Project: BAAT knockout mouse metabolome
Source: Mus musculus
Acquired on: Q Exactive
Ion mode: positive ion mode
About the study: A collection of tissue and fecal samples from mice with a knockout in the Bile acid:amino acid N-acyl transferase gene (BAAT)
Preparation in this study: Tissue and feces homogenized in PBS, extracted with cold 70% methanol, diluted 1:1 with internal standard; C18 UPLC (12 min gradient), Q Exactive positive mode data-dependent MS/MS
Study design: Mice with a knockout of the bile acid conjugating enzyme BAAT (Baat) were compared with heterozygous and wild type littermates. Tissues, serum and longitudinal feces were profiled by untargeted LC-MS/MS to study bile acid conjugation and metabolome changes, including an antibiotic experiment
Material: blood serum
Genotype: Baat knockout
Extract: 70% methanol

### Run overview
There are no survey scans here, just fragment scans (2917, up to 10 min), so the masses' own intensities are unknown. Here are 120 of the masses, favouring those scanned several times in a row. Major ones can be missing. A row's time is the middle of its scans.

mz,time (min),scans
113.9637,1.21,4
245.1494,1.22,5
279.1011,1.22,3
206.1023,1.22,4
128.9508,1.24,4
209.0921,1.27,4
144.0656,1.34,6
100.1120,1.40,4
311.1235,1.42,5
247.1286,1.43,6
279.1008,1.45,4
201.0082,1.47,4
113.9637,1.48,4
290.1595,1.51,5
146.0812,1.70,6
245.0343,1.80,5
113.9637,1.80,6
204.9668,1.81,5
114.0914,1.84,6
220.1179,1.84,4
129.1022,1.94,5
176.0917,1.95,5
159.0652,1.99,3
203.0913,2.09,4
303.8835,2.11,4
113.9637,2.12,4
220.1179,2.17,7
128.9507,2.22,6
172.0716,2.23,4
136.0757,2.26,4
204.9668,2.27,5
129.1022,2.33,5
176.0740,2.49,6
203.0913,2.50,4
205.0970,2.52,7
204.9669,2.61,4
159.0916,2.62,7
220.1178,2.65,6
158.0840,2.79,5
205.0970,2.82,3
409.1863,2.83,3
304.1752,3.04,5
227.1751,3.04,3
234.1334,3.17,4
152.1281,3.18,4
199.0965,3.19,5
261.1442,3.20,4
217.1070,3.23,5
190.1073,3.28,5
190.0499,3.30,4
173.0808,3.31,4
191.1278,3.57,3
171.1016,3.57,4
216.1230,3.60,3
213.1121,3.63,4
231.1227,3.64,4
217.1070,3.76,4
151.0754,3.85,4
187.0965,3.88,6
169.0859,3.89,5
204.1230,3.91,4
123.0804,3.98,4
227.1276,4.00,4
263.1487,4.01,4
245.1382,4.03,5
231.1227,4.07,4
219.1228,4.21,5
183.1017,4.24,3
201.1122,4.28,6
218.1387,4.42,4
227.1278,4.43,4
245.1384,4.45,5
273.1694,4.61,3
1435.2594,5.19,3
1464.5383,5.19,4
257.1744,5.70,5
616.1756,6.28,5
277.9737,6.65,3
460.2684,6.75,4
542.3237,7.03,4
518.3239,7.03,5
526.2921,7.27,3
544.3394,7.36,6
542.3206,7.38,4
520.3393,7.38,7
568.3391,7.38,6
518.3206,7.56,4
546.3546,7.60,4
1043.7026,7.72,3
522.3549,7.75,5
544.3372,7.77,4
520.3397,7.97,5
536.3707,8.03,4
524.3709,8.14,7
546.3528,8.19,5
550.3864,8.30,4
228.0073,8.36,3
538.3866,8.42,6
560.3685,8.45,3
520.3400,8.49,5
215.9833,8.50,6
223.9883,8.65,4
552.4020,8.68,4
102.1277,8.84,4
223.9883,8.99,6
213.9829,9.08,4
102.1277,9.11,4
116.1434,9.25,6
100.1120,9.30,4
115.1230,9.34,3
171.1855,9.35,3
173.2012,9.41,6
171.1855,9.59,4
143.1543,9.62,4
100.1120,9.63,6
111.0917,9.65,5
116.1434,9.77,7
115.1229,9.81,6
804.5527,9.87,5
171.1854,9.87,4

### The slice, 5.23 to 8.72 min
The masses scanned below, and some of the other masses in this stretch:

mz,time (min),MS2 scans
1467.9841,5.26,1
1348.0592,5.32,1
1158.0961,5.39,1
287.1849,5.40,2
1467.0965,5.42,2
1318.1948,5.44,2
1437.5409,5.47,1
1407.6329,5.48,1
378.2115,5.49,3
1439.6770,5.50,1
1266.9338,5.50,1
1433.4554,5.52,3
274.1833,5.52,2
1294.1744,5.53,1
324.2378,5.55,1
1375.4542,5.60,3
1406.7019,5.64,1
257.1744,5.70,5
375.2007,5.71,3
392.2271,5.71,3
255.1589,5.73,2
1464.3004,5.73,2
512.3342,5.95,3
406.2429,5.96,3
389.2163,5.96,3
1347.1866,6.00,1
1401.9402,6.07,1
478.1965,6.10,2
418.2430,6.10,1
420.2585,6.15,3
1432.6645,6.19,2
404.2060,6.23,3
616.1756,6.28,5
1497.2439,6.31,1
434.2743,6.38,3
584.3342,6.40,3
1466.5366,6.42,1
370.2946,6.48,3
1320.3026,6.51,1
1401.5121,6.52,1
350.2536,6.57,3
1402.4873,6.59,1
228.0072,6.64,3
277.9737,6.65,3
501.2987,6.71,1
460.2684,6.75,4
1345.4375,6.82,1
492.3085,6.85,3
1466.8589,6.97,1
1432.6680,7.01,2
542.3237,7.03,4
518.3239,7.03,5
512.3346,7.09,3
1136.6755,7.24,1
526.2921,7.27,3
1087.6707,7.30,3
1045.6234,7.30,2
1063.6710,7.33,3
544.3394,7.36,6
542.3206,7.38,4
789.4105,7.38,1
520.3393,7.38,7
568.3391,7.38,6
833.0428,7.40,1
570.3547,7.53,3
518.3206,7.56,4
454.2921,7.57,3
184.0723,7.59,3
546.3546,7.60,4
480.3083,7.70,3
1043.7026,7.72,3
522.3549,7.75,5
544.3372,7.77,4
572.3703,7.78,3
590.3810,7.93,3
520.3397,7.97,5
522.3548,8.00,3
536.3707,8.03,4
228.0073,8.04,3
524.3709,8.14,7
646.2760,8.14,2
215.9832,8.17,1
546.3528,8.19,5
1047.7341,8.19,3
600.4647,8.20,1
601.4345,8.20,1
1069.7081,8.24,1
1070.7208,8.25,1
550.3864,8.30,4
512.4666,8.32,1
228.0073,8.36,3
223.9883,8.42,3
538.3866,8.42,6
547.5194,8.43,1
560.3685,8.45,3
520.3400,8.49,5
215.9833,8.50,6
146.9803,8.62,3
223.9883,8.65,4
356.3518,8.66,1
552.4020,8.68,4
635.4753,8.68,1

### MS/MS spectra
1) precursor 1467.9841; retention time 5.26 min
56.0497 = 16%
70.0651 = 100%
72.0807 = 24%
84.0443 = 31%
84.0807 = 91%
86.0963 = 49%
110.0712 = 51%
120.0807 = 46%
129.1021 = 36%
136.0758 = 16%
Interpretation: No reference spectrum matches. Formula: undetermined. Fragments with one fitting formula: 136.0758 C8H10NO+, 129.1021 C6H13N2O+, 120.0807 C8H10N+, 110.0712 C5H8N3+, 86.0963 C5H12N+, 84.0807 C5H10N+, 84.0443 C4H6NO+, 72.0807 C4H10N+, 70.0651 C4H8N+, 56.0497 C3H6N+. Often a marker: 136.0758 (tyrosine immonium), 120.0807 (phenylalanine immonium), 110.0712 (histidine immonium); isomers are possible.

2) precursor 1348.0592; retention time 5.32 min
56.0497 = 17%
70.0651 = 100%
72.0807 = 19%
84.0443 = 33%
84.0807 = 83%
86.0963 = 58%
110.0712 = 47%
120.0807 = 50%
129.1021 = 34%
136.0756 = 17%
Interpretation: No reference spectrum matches. Formula: undetermined. Fragments with one fitting formula: 136.0756 C8H10NO+, 129.1021 C6H13N2O+, 120.0807 C8H10N+, 110.0712 C5H8N3+, 86.0963 C5H12N+, 84.0807 C5H10N+, 84.0443 C4H6NO+, 72.0807 C4H10N+, 70.0651 C4H8N+, 56.0497 C3H6N+. Often a marker: 136.0756 (tyrosine immonium), 120.0807 (phenylalanine immonium), 110.0712 (histidine immonium); isomers are possible.

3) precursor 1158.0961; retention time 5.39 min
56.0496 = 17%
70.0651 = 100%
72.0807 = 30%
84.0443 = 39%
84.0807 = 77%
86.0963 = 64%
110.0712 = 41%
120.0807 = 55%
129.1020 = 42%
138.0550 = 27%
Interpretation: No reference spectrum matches. Formula: undetermined. Fragments with one fitting formula: 138.0550 C7H8NO2+, 129.1020 C6H13N2O+, 120.0807 C8H10N+, 110.0712 C5H8N3+, 86.0963 C5H12N+, 84.0807 C5H10N+, 84.0443 C4H6NO+, 72.0807 C4H10N+, 70.0651 C4H8N+, 56.0496 C3H6N+. Often a marker: 120.0807 (phenylalanine immonium), 110.0712 (histidine immonium), 86.0963 (leucine or isoleucine immonium); isomers are possible.

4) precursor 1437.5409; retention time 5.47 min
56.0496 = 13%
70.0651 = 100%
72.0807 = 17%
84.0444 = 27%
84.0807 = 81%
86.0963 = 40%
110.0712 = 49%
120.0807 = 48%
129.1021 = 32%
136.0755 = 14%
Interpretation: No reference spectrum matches. Formula: undetermined. Fragments with one fitting formula: 136.0755 C8H10NO+, 129.1021 C6H13N2O+, 120.0807 C8H10N+, 110.0712 C5H8N3+, 86.0963 C5H12N+, 84.0807 C5H10N+, 84.0444 C4H6NO+, 72.0807 C4H10N+, 70.0651 C4H8N+, 56.0496 C3H6N+. Often a marker: 120.0807 (phenylalanine immonium), 110.0712 (histidine immonium), 86.0963 (leucine or isoleucine immonium); isomers are possible.

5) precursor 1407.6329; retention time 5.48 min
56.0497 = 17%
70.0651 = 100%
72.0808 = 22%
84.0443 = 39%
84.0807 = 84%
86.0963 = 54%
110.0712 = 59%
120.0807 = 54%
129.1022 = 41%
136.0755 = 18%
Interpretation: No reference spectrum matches. Formula: undetermined. Fragments with one fitting formula: 136.0755 C8H10NO+, 129.1022 C6H13N2O+, 120.0807 C8H10N+, 110.0712 C5H8N3+, 86.0963 C5H12N+, 84.0807 C5H10N+, 84.0443 C4H6NO+, 72.0808 C4H10N+, 70.0651 C4H8N+, 56.0497 C3H6N+. Often a marker: 136.0755 (tyrosine immonium), 120.0807 (phenylalanine immonium), 110.0712 (histidine immonium); isomers are possible.

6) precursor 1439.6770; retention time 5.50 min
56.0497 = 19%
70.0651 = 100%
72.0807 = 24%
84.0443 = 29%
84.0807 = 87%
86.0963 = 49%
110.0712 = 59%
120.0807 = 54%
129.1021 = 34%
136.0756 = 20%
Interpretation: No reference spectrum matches. Formula: undetermined. Fragments with one fitting formula: 136.0756 C8H10NO+, 129.1021 C6H13N2O+, 120.0807 C8H10N+, 110.0712 C5H8N3+, 86.0963 C5H12N+, 84.0807 C5H10N+, 84.0443 C4H6NO+, 72.0807 C4H10N+, 70.0651 C4H8N+, 56.0497 C3H6N+. Often a marker: 136.0756 (tyrosine immonium), 120.0807 (phenylalanine immonium), 110.0712 (histidine immonium); isomers are possible.

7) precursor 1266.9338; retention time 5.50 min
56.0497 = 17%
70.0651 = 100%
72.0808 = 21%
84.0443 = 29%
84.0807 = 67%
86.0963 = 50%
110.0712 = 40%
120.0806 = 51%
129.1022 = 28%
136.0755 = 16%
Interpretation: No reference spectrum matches. Formula: undetermined. Fragments with one fitting formula: 136.0755 C8H10NO+, 129.1022 C6H13N2O+, 120.0806 C8H10N+, 110.0712 C5H8N3+, 86.0963 C5H12N+, 84.0807 C5H10N+, 84.0443 C4H6NO+, 72.0808 C4H10N+, 70.0651 C4H8N+, 56.0497 C3H6N+. Often a marker: 136.0755 (tyrosine immonium), 120.0806 (phenylalanine immonium), 110.0712 (histidine immonium); isomers are possible.

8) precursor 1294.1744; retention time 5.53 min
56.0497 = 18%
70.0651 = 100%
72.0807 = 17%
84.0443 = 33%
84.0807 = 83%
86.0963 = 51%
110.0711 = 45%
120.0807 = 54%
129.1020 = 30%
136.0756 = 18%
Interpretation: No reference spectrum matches. Formula: undetermined. Fragments with one fitting formula: 136.0756 C8H10NO+, 129.1020 C6H13N2O+, 120.0807 C8H10N+, 110.0711 C5H8N3+, 86.0963 C5H12N+, 84.0807 C5H10N+, 84.0443 C4H6NO+, 72.0807 C4H10N+, 70.0651 C4H8N+, 56.0497 C3H6N+. Often a marker: 136.0756 (tyrosine immonium), 120.0807 (phenylalanine immonium), 110.0711 (histidine immonium); isomers are possible.

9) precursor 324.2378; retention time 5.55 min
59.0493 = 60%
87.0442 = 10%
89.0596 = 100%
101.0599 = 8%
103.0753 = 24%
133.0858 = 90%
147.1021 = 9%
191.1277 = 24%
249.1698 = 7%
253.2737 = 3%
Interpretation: Composition C15H34NO6+; not identified further. Estimated probability 0.99.
Peaks: 249.1698 = C12H25O5+ loss of C3H9NO; 191.1277 = C9H19O4+; 147.1021 = C7H15O3+; 133.0858 = C6H13O3+; 103.0753 = C5H11O2+; 101.0599 = C5H9O2+; 89.0596 = C4H9O2+; 87.0442 = C4H7O2+; 59.0493 = C3H7O+

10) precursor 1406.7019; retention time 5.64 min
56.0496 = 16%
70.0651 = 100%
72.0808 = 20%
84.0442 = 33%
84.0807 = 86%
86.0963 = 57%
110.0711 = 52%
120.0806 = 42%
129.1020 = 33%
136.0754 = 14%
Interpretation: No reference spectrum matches. Formula: undetermined. Fragments with one fitting formula: 136.0754 C8H10NO+, 129.1020 C6H13N2O+, 120.0806 C8H10N+, 110.0711 C5H8N3+, 86.0963 C5H12N+, 84.0807 C5H10N+, 84.0442 C4H6NO+, 72.0808 C4H10N+, 70.0651 C4H8N+, 56.0496 C3H6N+. Often a marker: 120.0806 (phenylalanine immonium), 110.0711 (histidine immonium), 86.0963 (leucine or isoleucine immonium); isomers are possible.

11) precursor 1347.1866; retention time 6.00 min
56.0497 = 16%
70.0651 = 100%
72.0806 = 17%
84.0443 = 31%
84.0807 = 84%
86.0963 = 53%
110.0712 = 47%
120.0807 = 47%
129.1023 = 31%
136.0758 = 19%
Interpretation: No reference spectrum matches. Formula: undetermined. Fragments with one fitting formula: 136.0758 C8H10NO+, 129.1023 C6H13N2O+, 120.0807 C8H10N+, 110.0712 C5H8N3+, 86.0963 C5H12N+, 84.0807 C5H10N+, 84.0443 C4H6NO+, 72.0806 C4H10N+, 70.0651 C4H8N+, 56.0497 C3H6N+. Often a marker: 136.0758 (tyrosine immonium), 120.0807 (phenylalanine immonium), 110.0712 (histidine immonium); isomers are possible.

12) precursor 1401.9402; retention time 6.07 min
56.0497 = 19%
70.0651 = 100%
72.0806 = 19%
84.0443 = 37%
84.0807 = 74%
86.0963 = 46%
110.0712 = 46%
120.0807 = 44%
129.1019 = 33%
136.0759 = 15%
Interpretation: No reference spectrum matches. Formula: undetermined. Fragments with one fitting formula: 136.0759 C8H10NO+, 129.1019 C6H13N2O+, 120.0807 C8H10N+, 110.0712 C5H8N3+, 86.0963 C5H12N+, 84.0807 C5H10N+, 84.0443 C4H6NO+, 72.0806 C4H10N+, 70.0651 C4H8N+, 56.0497 C3H6N+. Often a marker: 136.0759 (tyrosine immonium), 120.0807 (phenylalanine immonium), 110.0712 (histidine immonium); isomers are possible.

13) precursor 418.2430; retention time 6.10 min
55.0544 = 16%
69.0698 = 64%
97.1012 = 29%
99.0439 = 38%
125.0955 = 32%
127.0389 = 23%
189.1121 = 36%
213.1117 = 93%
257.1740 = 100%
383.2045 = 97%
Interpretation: C20H36NO8+; most likely C20H32O8 as [M+NH4]+. No structure assigned. Estimated probability 0.98.
Peaks: 383.2045 = C20H31O7+ loss of H2O + NH3; 257.1740 = C14H25O4+; 213.1117 = C11H17O4+; 189.1121 = C9H17O4+; 127.0389 = C6H7O3+; 125.0955 = C8H13O+; 99.0439 = C5H7O2+; 97.1012 = C7H13+; 69.0698 = C5H9+; 55.0544 = C4H7+

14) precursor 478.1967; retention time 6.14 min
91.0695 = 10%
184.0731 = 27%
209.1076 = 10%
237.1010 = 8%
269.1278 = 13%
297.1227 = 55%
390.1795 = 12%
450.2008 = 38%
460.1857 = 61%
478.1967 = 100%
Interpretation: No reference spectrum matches. Formula: undetermined. Mass differences fit H2O to 460.1857, CO to 450.2008.

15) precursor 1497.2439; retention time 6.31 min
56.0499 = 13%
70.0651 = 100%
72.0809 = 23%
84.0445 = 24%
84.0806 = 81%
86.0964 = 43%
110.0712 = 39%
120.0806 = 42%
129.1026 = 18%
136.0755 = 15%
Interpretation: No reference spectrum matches. Formula: undetermined. Fragments with one fitting formula: 136.0755 C8H10NO+, 129.1026 C6H13N2O+, 120.0806 C8H10N+, 110.0712 C5H8N3+, 86.0964 C5H12N+, 84.0806 C5H10N+, 84.0445 C4H6NO+, 72.0809 C4H10N+, 70.0651 C4H8N+, 56.0499 C3H6N+. Often a marker: 136.0755 (tyrosine immonium), 120.0806 (phenylalanine immonium), 110.0712 (histidine immonium); isomers are possible.

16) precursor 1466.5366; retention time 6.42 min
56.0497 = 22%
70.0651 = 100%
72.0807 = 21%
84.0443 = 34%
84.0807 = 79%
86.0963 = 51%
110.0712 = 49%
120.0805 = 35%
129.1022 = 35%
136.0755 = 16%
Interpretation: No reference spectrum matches. Formula: undetermined. Fragments with one fitting formula: 136.0755 C8H10NO+, 129.1022 C6H13N2O+, 120.0805 C8H10N+, 110.0712 C5H8N3+, 86.0963 C5H12N+, 84.0807 C5H10N+, 84.0443 C4H6NO+, 72.0807 C4H10N+, 70.0651 C4H8N+, 56.0497 C3H6N+. Often a marker: 136.0755 (tyrosine immonium), 120.0805 (phenylalanine immonium), 110.0712 (histidine immonium); isomers are possible.

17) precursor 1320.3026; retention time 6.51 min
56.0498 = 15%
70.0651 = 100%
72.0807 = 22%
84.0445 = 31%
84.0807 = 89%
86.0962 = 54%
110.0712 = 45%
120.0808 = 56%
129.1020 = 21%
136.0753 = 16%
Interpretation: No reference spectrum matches. Formula: undetermined. Fragments with one fitting formula: 136.0753 C8H10NO+, 129.1020 C6H13N2O+, 120.0808 C8H10N+, 110.0712 C5H8N3+, 86.0962 C5H12N+, 84.0807 C5H10N+, 84.0445 C4H6NO+, 72.0807 C4H10N+, 70.0651 C4H8N+, 56.0498 C3H6N+. Often a marker: 136.0753 (tyrosine immonium), 120.0808 (phenylalanine immonium), 110.0712 (histidine immonium); isomers are possible.

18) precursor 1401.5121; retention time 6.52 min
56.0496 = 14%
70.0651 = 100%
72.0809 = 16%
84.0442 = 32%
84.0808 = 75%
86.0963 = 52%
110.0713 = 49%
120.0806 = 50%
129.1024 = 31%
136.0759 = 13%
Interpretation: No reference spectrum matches. Formula: undetermined. Fragments with one fitting formula: 136.0759 C8H10NO+, 129.1024 C6H13N2O+, 120.0806 C8H10N+, 110.0713 C5H8N3+, 86.0963 C5H12N+, 84.0808 C5H10N+, 84.0442 C4H6NO+, 72.0809 C4H10N+, 70.0651 C4H8N+, 56.0496 C3H6N+. Often a marker: 120.0806 (phenylalanine immonium), 110.0713 (histidine immonium), 86.0963 (leucine or isoleucine immonium); isomers are possible.

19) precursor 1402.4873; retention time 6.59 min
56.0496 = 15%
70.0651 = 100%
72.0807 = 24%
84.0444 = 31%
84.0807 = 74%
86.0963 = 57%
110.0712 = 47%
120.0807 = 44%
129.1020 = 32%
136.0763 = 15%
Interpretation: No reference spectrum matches. Formula: undetermined. Fragments with one fitting formula: 129.1020 C6H13N2O+, 120.0807 C8H10N+, 110.0712 C5H8N3+, 86.0963 C5H12N+, 84.0807 C5H10N+, 84.0444 C4H6NO+, 72.0807 C4H10N+, 70.0651 C4H8N+, 56.0496 C3H6N+. Often a marker: 120.0807 (phenylalanine immonium), 110.0712 (histidine immonium), 86.0963 (leucine or isoleucine immonium); isomers are possible.

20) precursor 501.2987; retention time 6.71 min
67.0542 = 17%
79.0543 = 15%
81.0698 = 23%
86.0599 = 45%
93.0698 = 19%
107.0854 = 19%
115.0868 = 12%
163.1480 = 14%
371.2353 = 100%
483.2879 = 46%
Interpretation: Ion formula probably C25H45N2O6S+. Estimated probability 0.69.
Peaks: 483.2879 = C25H43N2O5S+ loss of H2O; 371.2353 = C19H35N2O3S+; 163.1480 = C12H19+; 115.0868 = C5H11N2O+; 107.0854 = C8H11+; 93.0698 = C7H9+; 86.0599 = C4H8NO+; 81.0698 = C6H9+; 79.0543 = C6H7+; 67.0542 = C5H7+
Chance of each structure for C25H44N2O6S [M+H]+: 0.11 CCCCCC=CCC=CCC(O)CC(=O)SCCNC(=O)CCNC(=O)C(O)C(C)(C)CO (in silico); 0.89 something else

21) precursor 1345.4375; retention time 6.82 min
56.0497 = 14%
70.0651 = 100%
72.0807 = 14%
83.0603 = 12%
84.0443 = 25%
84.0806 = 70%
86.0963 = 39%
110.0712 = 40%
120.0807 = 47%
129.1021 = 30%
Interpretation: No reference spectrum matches. Formula: undetermined. Fragments with one fitting formula: 129.1021 C6H13N2O+, 120.0807 C8H10N+, 110.0712 C5H8N3+, 86.0963 C5H12N+, 84.0806 C5H10N+, 84.0443 C4H6NO+, 83.0603 C4H7N2+, 72.0807 C4H10N+, 70.0651 C4H8N+, 56.0497 C3H6N+. Often a marker: 120.0807 (phenylalanine immonium), 110.0712 (histidine immonium), 86.0963 (leucine or isoleucine immonium); isomers are possible.

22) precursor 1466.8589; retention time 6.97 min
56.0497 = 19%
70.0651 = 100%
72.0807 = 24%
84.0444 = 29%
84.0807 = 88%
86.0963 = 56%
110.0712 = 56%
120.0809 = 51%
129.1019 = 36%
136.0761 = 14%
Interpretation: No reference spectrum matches. Formula: undetermined. Fragments with one fitting formula: 136.0761 C8H10NO+, 129.1019 C6H13N2O+, 120.0809 C8H10N+, 110.0712 C5H8N3+, 86.0963 C5H12N+, 84.0807 C5H10N+, 84.0444 C4H6NO+, 72.0807 C4H10N+, 70.0651 C4H8N+, 56.0497 C3H6N+. Often a marker: 120.0809 (phenylalanine immonium), 110.0712 (histidine immonium), 86.0963 (leucine or isoleucine immonium); isomers are possible.

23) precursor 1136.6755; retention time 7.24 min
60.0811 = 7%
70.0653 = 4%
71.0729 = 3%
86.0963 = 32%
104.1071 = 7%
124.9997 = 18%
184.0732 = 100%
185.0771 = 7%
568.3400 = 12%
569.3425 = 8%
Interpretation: Ion formula probably C60H101N2O14P2+. The selected precursor is its M+1 isotope peak. Estimated probability 0.80.

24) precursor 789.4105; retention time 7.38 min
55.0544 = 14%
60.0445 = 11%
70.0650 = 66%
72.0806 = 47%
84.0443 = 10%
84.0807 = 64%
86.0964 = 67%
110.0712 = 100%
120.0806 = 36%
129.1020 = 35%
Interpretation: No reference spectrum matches. Formula: undetermined. Fragments with one fitting formula: 129.1020 C6H13N2O+, 120.0806 C8H10N+, 110.0712 C5H8N3+, 86.0964 C5H12N+, 84.0807 C5H10N+, 84.0443 C4H6NO+, 72.0806 C4H10N+, 70.0650 C4H8N+, 60.0445 C2H6NO+, 55.0544 C4H7+. Often a marker: 120.0806 (phenylalanine immonium), 110.0712 (histidine immonium), 86.0964 (leucine or isoleucine immonium); isomers are possible.

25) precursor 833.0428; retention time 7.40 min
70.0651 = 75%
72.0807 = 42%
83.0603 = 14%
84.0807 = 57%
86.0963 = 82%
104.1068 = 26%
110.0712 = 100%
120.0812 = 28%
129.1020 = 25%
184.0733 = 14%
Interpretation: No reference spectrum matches. Formula: undetermined. Fragments with one fitting formula: 129.1020 C6H13N2O+, 120.0812 C8H10N+, 110.0712 C5H8N3+, 104.1068 C5H14NO+, 86.0963 C5H12N+, 84.0807 C5H10N+, 83.0603 C4H7N2+, 72.0807 C4H10N+, 70.0651 C4H8N+. Often a marker: 120.0812 (phenylalanine immonium), 110.0712 (histidine immonium), 104.1068 (choline); isomers are possible.

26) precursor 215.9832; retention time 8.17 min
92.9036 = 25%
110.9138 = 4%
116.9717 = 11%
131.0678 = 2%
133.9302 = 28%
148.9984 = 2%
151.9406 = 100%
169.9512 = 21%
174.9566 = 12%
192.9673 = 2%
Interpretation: Likely inorganic or metal-containing ion. Estimated probability 0.80.

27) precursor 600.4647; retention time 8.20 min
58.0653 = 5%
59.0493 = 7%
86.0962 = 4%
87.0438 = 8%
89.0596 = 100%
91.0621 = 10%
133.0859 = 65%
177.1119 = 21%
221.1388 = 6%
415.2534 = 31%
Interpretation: [M+NH4]+ of C30H62O10; probably Polidocanol, CCCCCCCCCCCCOCCOCCOCCOCCOCCOCCOCCOCCOCCO or a near isomer. Estimated probability 0.85. Likely class: Organooxygen compounds.
Peaks: 415.2534 = C18H39O10+; 221.1388 = C10H21O5+; 177.1119 = C8H17O4+; 133.0859 = C6H13O3+; 89.0596 = C4H9O2+; 87.0438 = C4H7O2+; 59.0493 = C3H7O+

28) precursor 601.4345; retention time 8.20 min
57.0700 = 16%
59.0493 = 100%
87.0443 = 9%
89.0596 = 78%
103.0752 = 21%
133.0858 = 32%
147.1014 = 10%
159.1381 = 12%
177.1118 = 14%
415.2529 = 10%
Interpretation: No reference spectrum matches. Formula: undetermined. Fragments with one fitting formula: 159.1381 C9H19O2+, 147.1014 C7H15O3+, 133.0858 C6H13O3+, 103.0752 C5H11O2+, 89.0596 C4H9O2+, 87.0443 C4H7O2+, 59.0493 C3H7O+, 57.0700 C4H9+. Often a marker: 133.0858 (polyethylene glycol unit), 89.0596 (polyethylene glycol unit); isomers are possible.

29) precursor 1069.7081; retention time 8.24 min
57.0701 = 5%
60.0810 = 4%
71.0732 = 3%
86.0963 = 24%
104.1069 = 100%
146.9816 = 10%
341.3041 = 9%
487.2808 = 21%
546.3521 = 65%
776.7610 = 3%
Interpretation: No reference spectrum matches. Formula: undetermined. Fragments with one fitting formula: 104.1069 C5H14NO+, 86.0963 C5H12N+, 57.0701 C4H9+. Often a marker: 104.1069 (choline), 86.0963 (leucine or isoleucine immonium); isomers are possible.

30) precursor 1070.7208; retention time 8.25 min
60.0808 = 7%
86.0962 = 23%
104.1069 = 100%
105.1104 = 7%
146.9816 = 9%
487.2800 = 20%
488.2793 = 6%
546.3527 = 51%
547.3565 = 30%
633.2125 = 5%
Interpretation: Composition C52H108N2NaO14P2+; not identified further. The selected precursor is its M+1 isotope peak. Estimated probability 0.95.

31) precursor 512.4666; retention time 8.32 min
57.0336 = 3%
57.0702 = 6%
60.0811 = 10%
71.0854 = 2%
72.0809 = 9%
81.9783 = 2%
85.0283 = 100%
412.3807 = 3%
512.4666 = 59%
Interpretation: Composition C31H62NO4+; not identified further. Estimated probability 1.00. Likely class: Fatty Acyls.
Peaks: 512.4666 = precursor; 85.0283 = C4H5O2+; 72.0809 = C4H10N+; 60.0811 = C3H10N+; 57.0702 = C4H9+

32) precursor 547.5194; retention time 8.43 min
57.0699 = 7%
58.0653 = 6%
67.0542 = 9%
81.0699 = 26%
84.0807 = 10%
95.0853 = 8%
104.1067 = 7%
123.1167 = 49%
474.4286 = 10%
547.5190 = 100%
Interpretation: Composition C35H67N2O2+; not identified further. Estimated probability 0.94.
Peaks: 547.5190 = precursor; 474.4286 = C31H56NO2+ loss of C4H11N; 123.1167 = C9H15+; 104.1067 = C5H14NO+; 95.0853 = C7H11+; 84.0807 = C5H10N+; 81.0699 = C6H9+; 67.0542 = C5H7+; 58.0653 = C3H8N+; 57.0699 = C4H9+

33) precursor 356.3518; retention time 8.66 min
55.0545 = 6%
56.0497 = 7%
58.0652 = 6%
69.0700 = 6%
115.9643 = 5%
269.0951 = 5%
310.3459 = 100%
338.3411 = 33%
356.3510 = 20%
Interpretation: C22H46NO2+; most likely C22H45NO2 as [M+H]+. No structure assigned. Estimated probability 0.99.
Peaks: 356.3510 = precursor; 338.3411 = C22H44NO+ loss of H2O; 310.3459 = C21H44N+ loss of CH2O2; 69.0700 = C5H9+; 58.0652 = C3H8N+; 56.0497 = C3H6N+; 55.0545 = C4H7+
Chance of each structure for C22H45NO2 [M+H]+: 0.36 2-aminodocosanoic acid, CCCCCCCCCCCCCCCCCCCCC(N)C(=O)O; 0.64 something else

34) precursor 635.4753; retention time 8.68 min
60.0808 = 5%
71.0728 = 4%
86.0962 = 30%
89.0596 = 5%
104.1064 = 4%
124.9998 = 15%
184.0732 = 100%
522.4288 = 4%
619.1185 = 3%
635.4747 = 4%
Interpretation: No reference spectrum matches. Tentative formulas, best first: C33H68N2O7P+, score 0.16. Fragments with one fitting formula: 86.0962 C5H12N+, 60.0808 C3H10N+.

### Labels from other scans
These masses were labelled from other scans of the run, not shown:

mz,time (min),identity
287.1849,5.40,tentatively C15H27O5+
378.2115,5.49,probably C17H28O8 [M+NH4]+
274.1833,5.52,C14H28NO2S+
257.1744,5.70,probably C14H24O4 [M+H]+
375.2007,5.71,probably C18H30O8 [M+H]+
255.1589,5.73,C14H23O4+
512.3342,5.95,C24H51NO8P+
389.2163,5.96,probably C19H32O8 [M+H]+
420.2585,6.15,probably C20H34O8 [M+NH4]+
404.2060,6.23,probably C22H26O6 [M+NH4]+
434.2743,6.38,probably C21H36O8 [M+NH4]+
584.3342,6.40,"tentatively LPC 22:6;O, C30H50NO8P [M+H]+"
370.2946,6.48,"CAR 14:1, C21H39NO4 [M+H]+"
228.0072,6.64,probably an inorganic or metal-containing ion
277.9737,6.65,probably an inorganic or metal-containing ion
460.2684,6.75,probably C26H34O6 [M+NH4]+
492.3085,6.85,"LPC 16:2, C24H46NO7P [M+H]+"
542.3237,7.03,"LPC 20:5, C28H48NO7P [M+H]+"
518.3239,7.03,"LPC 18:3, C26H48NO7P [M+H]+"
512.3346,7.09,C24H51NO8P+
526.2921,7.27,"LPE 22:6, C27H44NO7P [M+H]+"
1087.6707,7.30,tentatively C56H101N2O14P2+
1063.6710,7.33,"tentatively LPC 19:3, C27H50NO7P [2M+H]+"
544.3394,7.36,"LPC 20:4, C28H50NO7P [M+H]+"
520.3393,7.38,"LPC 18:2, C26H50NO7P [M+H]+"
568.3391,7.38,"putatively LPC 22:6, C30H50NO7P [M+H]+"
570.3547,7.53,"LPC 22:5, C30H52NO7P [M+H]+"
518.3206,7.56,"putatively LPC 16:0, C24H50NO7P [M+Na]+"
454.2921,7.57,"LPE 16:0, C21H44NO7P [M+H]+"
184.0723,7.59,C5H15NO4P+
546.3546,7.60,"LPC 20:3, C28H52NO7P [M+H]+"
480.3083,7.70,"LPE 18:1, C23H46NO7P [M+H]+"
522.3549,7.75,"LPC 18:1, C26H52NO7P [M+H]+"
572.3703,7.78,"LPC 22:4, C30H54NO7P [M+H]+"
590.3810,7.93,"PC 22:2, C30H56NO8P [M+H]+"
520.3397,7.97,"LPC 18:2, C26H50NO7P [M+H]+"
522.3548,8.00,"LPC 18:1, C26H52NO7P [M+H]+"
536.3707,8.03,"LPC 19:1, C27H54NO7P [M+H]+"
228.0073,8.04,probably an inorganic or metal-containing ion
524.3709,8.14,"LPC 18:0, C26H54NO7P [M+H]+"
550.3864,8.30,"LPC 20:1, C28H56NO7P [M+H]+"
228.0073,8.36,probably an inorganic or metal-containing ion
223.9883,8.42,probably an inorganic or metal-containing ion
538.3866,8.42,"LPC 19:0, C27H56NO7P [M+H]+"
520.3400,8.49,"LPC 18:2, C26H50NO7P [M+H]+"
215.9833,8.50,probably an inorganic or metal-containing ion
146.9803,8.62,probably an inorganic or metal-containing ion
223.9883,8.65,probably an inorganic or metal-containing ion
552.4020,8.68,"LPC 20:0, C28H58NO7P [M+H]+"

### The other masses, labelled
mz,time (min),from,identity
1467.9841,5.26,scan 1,unknown
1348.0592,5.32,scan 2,unknown
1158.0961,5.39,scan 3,unknown
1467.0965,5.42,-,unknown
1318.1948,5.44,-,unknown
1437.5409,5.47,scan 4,unknown
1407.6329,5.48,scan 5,unknown
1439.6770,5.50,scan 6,unknown
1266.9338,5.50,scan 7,unknown
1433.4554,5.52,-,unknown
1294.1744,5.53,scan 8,unknown
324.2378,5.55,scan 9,C15H34NO6+
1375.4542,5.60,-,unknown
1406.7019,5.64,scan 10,unknown
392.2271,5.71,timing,probably [M+NH4]+ of the molecule that gives 375.2007 (C18H30O8)
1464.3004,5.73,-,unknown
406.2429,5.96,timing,probably [M+NH4]+ of the molecule that gives 389.2163 (C19H32O8)
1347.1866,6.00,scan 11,unknown
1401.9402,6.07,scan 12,unknown
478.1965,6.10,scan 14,unknown
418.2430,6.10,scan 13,probably C20H32O8 [M+NH4]+
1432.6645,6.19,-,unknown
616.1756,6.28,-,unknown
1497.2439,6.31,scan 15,unknown
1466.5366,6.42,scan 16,unknown
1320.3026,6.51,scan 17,unknown
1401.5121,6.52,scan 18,unknown
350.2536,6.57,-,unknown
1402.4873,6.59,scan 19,unknown
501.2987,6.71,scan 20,tentatively C25H45N2O6S+
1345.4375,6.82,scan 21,unknown
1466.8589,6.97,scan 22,unknown
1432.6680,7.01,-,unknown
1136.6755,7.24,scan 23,perhaps an isotope peak of C60H101N2O14P2+
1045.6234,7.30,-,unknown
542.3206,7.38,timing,probably [M+Na]+ of the molecule that gives 520.3393 (LPC 18:2)
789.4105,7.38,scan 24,unknown
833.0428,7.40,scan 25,unknown
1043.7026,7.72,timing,probably [2M+H]+ of the molecule that gives 522.3549 (LPC 18:1)
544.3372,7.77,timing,probably [M+Na]+ of the molecule that gives 522.3549 (LPC 18:1)
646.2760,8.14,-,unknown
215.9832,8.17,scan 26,probably an inorganic or metal-containing ion
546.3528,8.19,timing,probably [M+Na]+ of the molecule that gives 524.3709 (LPC 18:0)
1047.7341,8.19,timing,probably [2M+H]+ of the molecule that gives 524.3709 (LPC 18:0)
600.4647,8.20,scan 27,"likely Polidocanol or an isomer, C30H62O10 [M+NH4]+, usually a lab contaminant"
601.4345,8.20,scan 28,unknown
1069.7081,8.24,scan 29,unknown
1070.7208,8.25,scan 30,perhaps an isotope peak of C52H108N2NaO14P2+
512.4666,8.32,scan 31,C31H62NO4+
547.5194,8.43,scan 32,C35H67N2O2+
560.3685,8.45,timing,probably [M+Na]+ of the molecule that gives 538.3866 (LPC 19:0)
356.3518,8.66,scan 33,probably C22H45NO2 [M+H]+
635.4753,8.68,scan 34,unknown

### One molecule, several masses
- At 5.71 min, 2 masses probably come from one molecule, C18H30O8: 375.2007 [M+H]+ and 392.2271 [M+NH4]+.
- At 5.96 min, 2 masses probably come from one molecule, C19H32O8: 389.2163 [M+H]+ and 406.2429 [M+NH4]+.
- At 7.38 min, 2 masses probably come from one molecule, LPC 18:2 (C26H50NO7P): 520.3393 [M+H]+ and 542.3206 [M+Na]+.
- At 7.75 min, 3 masses probably come from one molecule, LPC 18:1 (C26H52NO7P): 522.3549 [M+H]+, 544.3372 [M+Na]+ and 1043.7026 [2M+H]+.
- At 8.14 min, 3 masses probably come from one molecule, LPC 18:0 (C26H54NO7P): 524.3709 [M+H]+, 546.3528 [M+Na]+ and 1047.7341 [2M+H]+.
- At 8.42 min, 2 masses probably come from one molecule, LPC 19:0 (C27H56NO7P): 538.3866 [M+H]+ and 560.3685 [M+Na]+.